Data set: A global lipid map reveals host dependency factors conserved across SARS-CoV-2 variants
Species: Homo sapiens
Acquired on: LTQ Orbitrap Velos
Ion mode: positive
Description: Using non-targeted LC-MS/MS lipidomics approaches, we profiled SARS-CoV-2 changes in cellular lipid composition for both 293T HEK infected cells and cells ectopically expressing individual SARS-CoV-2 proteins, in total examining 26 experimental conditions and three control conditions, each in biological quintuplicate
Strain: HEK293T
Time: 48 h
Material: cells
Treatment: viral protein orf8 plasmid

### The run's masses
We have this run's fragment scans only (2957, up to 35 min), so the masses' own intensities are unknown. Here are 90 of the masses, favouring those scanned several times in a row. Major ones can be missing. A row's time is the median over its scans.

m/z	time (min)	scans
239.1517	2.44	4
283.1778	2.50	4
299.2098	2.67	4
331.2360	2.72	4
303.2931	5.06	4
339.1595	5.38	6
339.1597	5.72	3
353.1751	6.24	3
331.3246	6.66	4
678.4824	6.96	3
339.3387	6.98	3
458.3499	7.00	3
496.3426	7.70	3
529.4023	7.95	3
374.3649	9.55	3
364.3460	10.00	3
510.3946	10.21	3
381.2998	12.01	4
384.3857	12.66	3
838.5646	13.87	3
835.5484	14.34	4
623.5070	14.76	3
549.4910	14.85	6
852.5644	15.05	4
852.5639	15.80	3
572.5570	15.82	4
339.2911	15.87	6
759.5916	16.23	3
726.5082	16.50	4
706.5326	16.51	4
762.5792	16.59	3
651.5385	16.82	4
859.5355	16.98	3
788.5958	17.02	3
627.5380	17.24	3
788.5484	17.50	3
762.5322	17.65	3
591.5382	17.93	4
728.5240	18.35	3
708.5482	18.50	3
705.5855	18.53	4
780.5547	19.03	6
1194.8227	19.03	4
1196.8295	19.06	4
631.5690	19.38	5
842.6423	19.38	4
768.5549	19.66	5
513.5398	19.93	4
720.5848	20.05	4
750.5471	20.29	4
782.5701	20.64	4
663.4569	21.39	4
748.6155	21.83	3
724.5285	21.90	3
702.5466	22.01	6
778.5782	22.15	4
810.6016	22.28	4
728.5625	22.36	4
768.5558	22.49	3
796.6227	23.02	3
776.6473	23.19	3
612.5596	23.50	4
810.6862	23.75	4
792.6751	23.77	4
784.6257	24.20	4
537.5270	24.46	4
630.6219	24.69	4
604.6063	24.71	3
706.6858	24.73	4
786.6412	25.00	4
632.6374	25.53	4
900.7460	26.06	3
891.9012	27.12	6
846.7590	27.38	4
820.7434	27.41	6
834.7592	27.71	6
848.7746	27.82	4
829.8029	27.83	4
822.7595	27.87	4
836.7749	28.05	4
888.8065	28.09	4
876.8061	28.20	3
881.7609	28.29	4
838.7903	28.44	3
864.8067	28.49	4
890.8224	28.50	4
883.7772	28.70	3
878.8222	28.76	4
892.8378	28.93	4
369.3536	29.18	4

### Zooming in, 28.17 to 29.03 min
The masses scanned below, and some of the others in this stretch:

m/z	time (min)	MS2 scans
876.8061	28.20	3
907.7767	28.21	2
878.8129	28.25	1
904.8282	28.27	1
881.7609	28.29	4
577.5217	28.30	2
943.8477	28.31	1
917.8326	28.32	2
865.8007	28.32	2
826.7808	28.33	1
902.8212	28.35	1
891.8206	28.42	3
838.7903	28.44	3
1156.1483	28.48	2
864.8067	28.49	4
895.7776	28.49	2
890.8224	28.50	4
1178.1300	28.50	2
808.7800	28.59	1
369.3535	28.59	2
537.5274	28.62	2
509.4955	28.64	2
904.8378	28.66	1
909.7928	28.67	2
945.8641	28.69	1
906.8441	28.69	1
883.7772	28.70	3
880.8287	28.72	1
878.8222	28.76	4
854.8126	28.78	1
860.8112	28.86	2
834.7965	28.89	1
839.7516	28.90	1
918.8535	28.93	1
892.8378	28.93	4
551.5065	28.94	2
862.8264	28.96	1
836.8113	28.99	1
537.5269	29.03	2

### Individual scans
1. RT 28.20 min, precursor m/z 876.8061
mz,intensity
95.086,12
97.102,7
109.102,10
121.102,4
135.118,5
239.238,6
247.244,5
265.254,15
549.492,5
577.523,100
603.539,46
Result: Lipid: TG 52:2 (C55H102O6, [M+NH4]+). Only the total of carbons and double bonds is known.
Annotated peaks:
- 95.086 = C7H11+
- 97.102 = C7H13+
- 109.102 = C8H13+
- 121.102 = C9H13+
- 135.118 = C10H15+
- 239.238 = C16H31O+
- 247.244 = C18H31+
- 265.254 = C18H33O+
- 549.492 = C35H65O4+
- 577.523 = C37H69O4+
- 603.539 = C39H71O4+

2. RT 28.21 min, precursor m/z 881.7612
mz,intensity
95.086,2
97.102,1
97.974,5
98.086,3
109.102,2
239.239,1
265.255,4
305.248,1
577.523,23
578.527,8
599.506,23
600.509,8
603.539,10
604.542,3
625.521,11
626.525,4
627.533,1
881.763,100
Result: Likely formula C55H102O6 ([M+Na]+, ion C55H102NaO6+). Class: Glycerolipids.
Annotated peaks:
- 95.086 = C7H11+
- 97.102 = C7H13+
- 109.102 = C8H13+
- 239.239 = C16H31O+
- 265.255 = C18H33O+
- 305.248 = C18H34NaO2+
- 577.523 = C37H69O4+
- 603.539 = C39H71O4+
- 625.521 = C39H70NaO4+
- 881.763 = precursor

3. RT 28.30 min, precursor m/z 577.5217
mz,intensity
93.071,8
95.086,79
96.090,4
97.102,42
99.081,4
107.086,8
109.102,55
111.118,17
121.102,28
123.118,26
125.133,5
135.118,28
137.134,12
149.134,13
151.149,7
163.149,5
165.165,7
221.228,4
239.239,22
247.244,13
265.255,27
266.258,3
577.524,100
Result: Composition C37H69O4+; not identified further. Class: Glycerolipids.
Annotated peaks:
- 93.071 = C7H9+
- 95.086 = C7H11+
- 97.102 = C7H13+
- 99.081 = C6H11O+
- 107.086 = C8H11+
- 109.102 = C8H13+
- 111.118 = C8H15+
- 121.102 = C9H13+
- 123.118 = C9H15+
- 125.133 = C9H17+
- 135.118 = C10H15+
- 137.134 = C10H17+
- 149.134 = C11H17+
- 151.149 = C11H19+
- 163.149 = C12H19+
- 165.165 = C12H21+
- 221.228 = C16H29+
- 239.239 = C16H31O+
- 247.244 = C18H31+
- 265.255 = C18H33O+
- 577.524 = precursor

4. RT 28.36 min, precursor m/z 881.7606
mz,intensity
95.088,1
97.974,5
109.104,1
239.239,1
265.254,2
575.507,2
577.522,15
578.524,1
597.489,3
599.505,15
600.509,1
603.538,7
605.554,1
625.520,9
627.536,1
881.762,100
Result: Likely formula C55H102O6 ([M+Na]+, ion C55H102NaO6+). Class: Glycerolipids.
Annotated peaks:
- 239.239 = C16H31O+
- 265.254 = C18H33O+
- 575.507 = C37H67O4+
- 577.522 = C37H69O4+
- 597.489 = C37H66NaO4+
- 599.505 = C37H68NaO4+
- 605.554 = C39H73O4+
- 625.520 = C39H70NaO4+
- 627.536 = C39H72NaO4+
- 881.762 = precursor

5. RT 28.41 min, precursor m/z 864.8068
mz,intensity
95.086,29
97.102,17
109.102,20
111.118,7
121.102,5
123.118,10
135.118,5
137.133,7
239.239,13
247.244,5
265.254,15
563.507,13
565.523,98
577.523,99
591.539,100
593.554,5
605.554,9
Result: Lipid: TG 51:1 (C54H102O6, [M+NH4]+).
Annotated peaks:
- 95.086 = C7H11+
- 97.102 = C7H13+
- 109.102 = C8H13+
- 111.118 = C8H15+
- 121.102 = C9H13+
- 123.118 = C9H15+
- 135.118 = C10H15+
- 137.133 = C10H17+
- 239.239 = C16H31O+
- 247.244 = C18H31+
- 265.254 = C18H33O+
- 563.507 = C36H67O4+
- 565.523 = C36H69O4+
- 577.523 = C37H69O4+
- 591.539 = C38H71O4+
- 593.554 = C38H73O4+
- 605.554 = C39H73O4+

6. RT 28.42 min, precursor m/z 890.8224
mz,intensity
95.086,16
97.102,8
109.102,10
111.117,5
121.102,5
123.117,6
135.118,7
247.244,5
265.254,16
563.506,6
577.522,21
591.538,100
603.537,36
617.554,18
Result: triacylglycerol; TG 53:2; C56H104O6; [M+NH4]+.
Annotated peaks:
- 95.086 = C7H11+
- 97.102 = C7H13+
- 109.102 = C8H13+
- 111.117 = C8H15+
- 121.102 = C9H13+
- 123.117 = C9H15+
- 135.118 = C10H15+
- 247.244 = C18H31+
- 265.254 = C18H33O+
- 563.506 = C36H67O4+
- 577.522 = C37H69O4+
- 591.538 = C38H71O4+
- 603.537 = C39H71O4+
- 617.554 = C40H73O4+

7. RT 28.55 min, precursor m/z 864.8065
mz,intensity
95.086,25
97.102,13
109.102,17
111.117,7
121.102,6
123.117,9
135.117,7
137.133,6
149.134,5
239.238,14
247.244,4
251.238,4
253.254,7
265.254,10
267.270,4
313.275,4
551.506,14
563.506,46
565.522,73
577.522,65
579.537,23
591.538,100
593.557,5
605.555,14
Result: triacylglycerol; TG 51:1; C54H102O6; [M+NH4]+.
Annotated peaks:
- 95.086 = C7H11+
- 97.102 = C7H13+
- 109.102 = C8H13+
- 111.117 = C8H15+
- 121.102 = C9H13+
- 123.117 = C9H15+
- 135.117 = C10H15+
- 137.133 = C10H17+
- 149.134 = C11H17+
- 239.238 = C16H31O+
- 247.244 = C18H31+
- 251.238 = C17H31O+
- 253.254 = C17H33O+
- 265.254 = C18H33O+
- 267.270 = C18H35O+
- 313.275 = C19H37O3+
- 551.506 = C35H67O4+
- 563.506 = C36H67O4+
- 565.522 = C36H69O4+
- 577.522 = C37H69O4+
- 579.537 = C37H71O4+
- 591.538 = C38H71O4+
- 605.555 = C39H73O4+

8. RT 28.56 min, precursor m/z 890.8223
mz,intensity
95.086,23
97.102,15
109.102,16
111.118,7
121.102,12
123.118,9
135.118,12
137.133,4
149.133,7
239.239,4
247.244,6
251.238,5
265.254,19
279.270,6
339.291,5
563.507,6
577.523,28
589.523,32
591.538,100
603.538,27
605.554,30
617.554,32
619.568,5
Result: triacylglycerol; TG 53:2; C56H104O6; [M+NH4]+. Sum composition; the individual chains are not resolved.
Annotated peaks:
- 95.086 = C7H11+
- 97.102 = C7H13+
- 109.102 = C8H13+
- 111.118 = C8H15+
- 121.102 = C9H13+
- 123.118 = C9H15+
- 135.118 = C10H15+
- 137.133 = C10H17+
- 149.133 = C11H17+
- 239.239 = C16H31O+
- 247.244 = C18H31+
- 251.238 = C17H31O+
- 265.254 = C18H33O+
- 279.270 = C19H35O+
- 339.291 = C21H39O3+
- 563.507 = C36H67O4+
- 577.523 = C37H69O4+
- 589.523 = C38H69O4+
- 591.538 = C38H71O4+
- 603.538 = C39H71O4+
- 605.554 = C39H73O4+
- 617.554 = C40H73O4+
- 619.568 = C40H75O4+

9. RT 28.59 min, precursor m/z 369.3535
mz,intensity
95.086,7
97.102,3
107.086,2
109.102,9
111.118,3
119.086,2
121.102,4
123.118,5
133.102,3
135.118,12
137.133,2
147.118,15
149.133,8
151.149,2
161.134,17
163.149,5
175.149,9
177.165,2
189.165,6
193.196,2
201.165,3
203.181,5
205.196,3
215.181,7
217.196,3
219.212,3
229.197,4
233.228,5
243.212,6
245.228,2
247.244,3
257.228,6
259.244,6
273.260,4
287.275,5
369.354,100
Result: Composition C27H45+; not identified further. Class: Steroids and steroid derivatives.
Annotated peaks:
- 95.086 = C7H11+
- 97.102 = C7H13+
- 107.086 = C8H11+
- 109.102 = C8H13+
- 111.118 = C8H15+
- 119.086 = C9H11+
- 121.102 = C9H13+
- 123.118 = C9H15+
- 133.102 = C10H13+
- 135.118 = C10H15+
- 137.133 = C10H17+
- 147.118 = C11H15+
- 149.133 = C11H17+
- 151.149 = C11H19+
- 161.134 = C12H17+
- 163.149 = C12H19+
- 175.149 = C13H19+
- 177.165 = C13H21+
- 189.165 = C14H21+
- 193.196 = C14H25+
- 201.165 = C15H21+
- 203.181 = C15H23+
- 205.196 = C15H25+
- 215.181 = C16H23+
- 217.196 = C16H25+
- 219.212 = C16H27+
- 229.197 = C17H25+
- 233.228 = C17H29+
- 243.212 = C18H27+
- 245.228 = C18H29+
- 247.244 = C18H31+
- 257.228 = C19H29+
- 259.244 = C19H31+
- 273.260 = C20H33+
- 287.275 = C21H35+
- 369.354 = precursor

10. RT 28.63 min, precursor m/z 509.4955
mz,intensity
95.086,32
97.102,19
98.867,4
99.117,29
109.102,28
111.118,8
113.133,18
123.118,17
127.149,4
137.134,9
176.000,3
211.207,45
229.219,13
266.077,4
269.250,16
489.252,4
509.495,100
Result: Ion formula probably C33H65O3+.
Annotated peaks:
- 95.086 = C7H11+
- 97.102 = C7H13+
- 99.117 = C7H15+
- 109.102 = C8H13+
- 111.118 = C8H15+
- 113.133 = C8H17+
- 123.118 = C9H15+
- 127.149 = C9H19+
- 137.134 = C10H17+
- 211.207 = C14H27O+
- 269.250 = C17H33O2+
- 509.495 = precursor

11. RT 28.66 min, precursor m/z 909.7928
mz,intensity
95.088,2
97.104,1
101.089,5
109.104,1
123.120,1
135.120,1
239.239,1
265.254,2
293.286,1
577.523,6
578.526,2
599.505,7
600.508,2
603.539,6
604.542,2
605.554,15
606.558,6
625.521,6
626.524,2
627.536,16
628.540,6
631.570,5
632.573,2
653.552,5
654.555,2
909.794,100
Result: Likely formula C57H106O6 ([M+Na]+, ion C57H106NaO6+). Class: Glycerolipids.
Annotated peaks:
- 239.239 = C16H31O+
- 265.254 = C18H33O+
- 293.286 = C20H37O+
- 577.523 = C37H69O4+
- 603.539 = C39H71O4+
- 605.554 = C39H73O4+
- 625.521 = C39H70NaO4+
- 631.570 = C41H75O4+
- 653.552 = C41H74NaO4+
- 909.794 = precursor

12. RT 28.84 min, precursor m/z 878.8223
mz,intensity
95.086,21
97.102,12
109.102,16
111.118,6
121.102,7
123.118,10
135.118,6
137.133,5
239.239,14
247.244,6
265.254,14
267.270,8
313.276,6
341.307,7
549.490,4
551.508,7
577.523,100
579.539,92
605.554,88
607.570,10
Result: Lipid: TG 52:1 (C55H104O6, [M+NH4]+). Only the total of carbons and double bonds is known.
Annotated peaks:
- 95.086 = C7H11+
- 97.102 = C7H13+
- 109.102 = C8H13+
- 111.118 = C8H15+
- 121.102 = C9H13+
- 123.118 = C9H15+
- 135.118 = C10H15+
- 137.133 = C10H17+
- 239.239 = C16H31O+
- 247.244 = C18H31+
- 265.254 = C18H33O+
- 267.270 = C18H35O+
- 313.276 = C19H37O3+
- 341.307 = C21H41O3+
- 549.490 = C35H65O4+
- 551.508 = C35H67O4+
- 577.523 = C37H69O4+
- 579.539 = C37H71O4+
- 605.554 = C39H73O4+
- 607.570 = C39H75O4+

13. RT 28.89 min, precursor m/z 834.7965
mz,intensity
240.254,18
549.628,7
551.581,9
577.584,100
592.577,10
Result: Ion formula probably C53H104NO5+. A better scan would help confirm this.
Annotated peaks:
- 551.581 = C37H75O2+

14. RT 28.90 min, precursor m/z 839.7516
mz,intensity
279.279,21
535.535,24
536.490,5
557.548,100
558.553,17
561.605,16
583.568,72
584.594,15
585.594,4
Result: Ion formula probably C53H100NaO5+. Another ion of the same compound would help confirm this.

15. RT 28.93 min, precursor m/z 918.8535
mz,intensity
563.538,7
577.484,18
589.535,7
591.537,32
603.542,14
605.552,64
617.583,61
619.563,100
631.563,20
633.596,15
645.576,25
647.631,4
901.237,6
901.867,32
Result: Composition C58H112NO6+; not identified further.

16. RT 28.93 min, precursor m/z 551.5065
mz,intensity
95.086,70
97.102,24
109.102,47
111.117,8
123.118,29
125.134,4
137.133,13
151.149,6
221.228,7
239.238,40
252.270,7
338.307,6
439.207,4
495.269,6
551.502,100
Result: Composition C35H67O4+; not identified further. Class: Glycerolipids.
Annotated peaks:
- 95.086 = C7H11+
- 97.102 = C7H13+
- 109.102 = C8H13+
- 111.117 = C8H15+
- 123.118 = C9H15+
- 125.134 = C9H17+
- 137.133 = C10H17+
- 151.149 = C11H19+
- 221.228 = C16H29+
- 239.238 = C16H31O+
- 551.502 = precursor

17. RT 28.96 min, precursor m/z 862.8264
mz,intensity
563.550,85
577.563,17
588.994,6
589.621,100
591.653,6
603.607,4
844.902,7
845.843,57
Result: Ion formula probably C55H108NO5+.

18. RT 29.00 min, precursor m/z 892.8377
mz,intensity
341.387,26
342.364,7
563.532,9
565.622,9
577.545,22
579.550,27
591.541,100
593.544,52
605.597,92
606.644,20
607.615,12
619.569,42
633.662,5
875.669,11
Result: Composition C56H110NO6+; not identified further.

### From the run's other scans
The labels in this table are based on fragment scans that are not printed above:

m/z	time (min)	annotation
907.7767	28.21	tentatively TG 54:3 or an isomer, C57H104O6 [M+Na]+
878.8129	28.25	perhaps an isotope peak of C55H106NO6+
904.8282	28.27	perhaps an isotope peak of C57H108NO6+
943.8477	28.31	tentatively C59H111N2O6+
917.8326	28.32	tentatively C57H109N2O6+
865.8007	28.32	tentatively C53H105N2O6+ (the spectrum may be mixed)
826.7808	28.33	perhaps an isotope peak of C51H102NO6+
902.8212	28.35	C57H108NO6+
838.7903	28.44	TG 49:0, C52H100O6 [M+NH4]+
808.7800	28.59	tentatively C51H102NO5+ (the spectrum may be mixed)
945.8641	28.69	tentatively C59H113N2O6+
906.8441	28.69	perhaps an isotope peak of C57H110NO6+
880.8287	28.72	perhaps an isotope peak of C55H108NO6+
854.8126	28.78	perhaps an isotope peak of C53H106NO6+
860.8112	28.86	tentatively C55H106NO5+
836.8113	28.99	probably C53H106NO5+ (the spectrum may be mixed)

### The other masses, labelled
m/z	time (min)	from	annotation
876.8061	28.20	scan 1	TG 52:2, C55H102O6 [M+NH4]+
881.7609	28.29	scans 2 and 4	probably C55H102O6 [M+Na]+
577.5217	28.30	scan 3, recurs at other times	C37H69O4+ (perhaps background, or a peak's tail)
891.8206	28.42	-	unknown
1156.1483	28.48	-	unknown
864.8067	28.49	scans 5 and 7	TG 51:1, C54H102O6 [M+NH4]+
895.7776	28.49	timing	probably [M+Na]+ of the molecule that gives 890.8224 (TG 53:2)
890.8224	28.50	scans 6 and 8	TG 53:2, C56H104O6 [M+NH4]+
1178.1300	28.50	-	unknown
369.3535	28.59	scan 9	C27H45+
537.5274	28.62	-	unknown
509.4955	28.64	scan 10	tentatively C33H65O3+
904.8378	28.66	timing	probably [M+NH4]+ of the molecule that gives 909.7928 (C57H106O6)
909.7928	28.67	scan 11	probably C57H106O6 [M+Na]+
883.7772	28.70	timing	probably [M+Na]+ of the molecule that gives 878.8222 (TG 52:1)
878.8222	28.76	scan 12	TG 52:1, C55H104O6 [M+NH4]+
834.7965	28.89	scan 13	tentatively C53H104NO5+
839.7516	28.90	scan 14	tentatively C53H100NaO5+
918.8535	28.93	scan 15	probably C58H112NO6+
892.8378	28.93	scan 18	probably C56H110NO6+
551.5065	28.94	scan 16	C35H67O4+
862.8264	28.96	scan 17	tentatively C55H108NO5+
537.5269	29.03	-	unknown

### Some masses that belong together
- At 28.50 min, 2 masses probably come from one molecule, TG 53:2 (C56H104O6): 890.8224 [M+NH4]+ and 895.7776 [M+Na]+.
- At 28.67 min, 2 masses probably come from one molecule, C57H106O6: 909.7928 [M+Na]+ and 904.8378 [M+NH4]+.
- At 28.76 min, 2 masses probably come from one molecule, TG 52:1 (C55H104O6): 878.8222 [M+NH4]+ and 883.7772 [M+Na]+.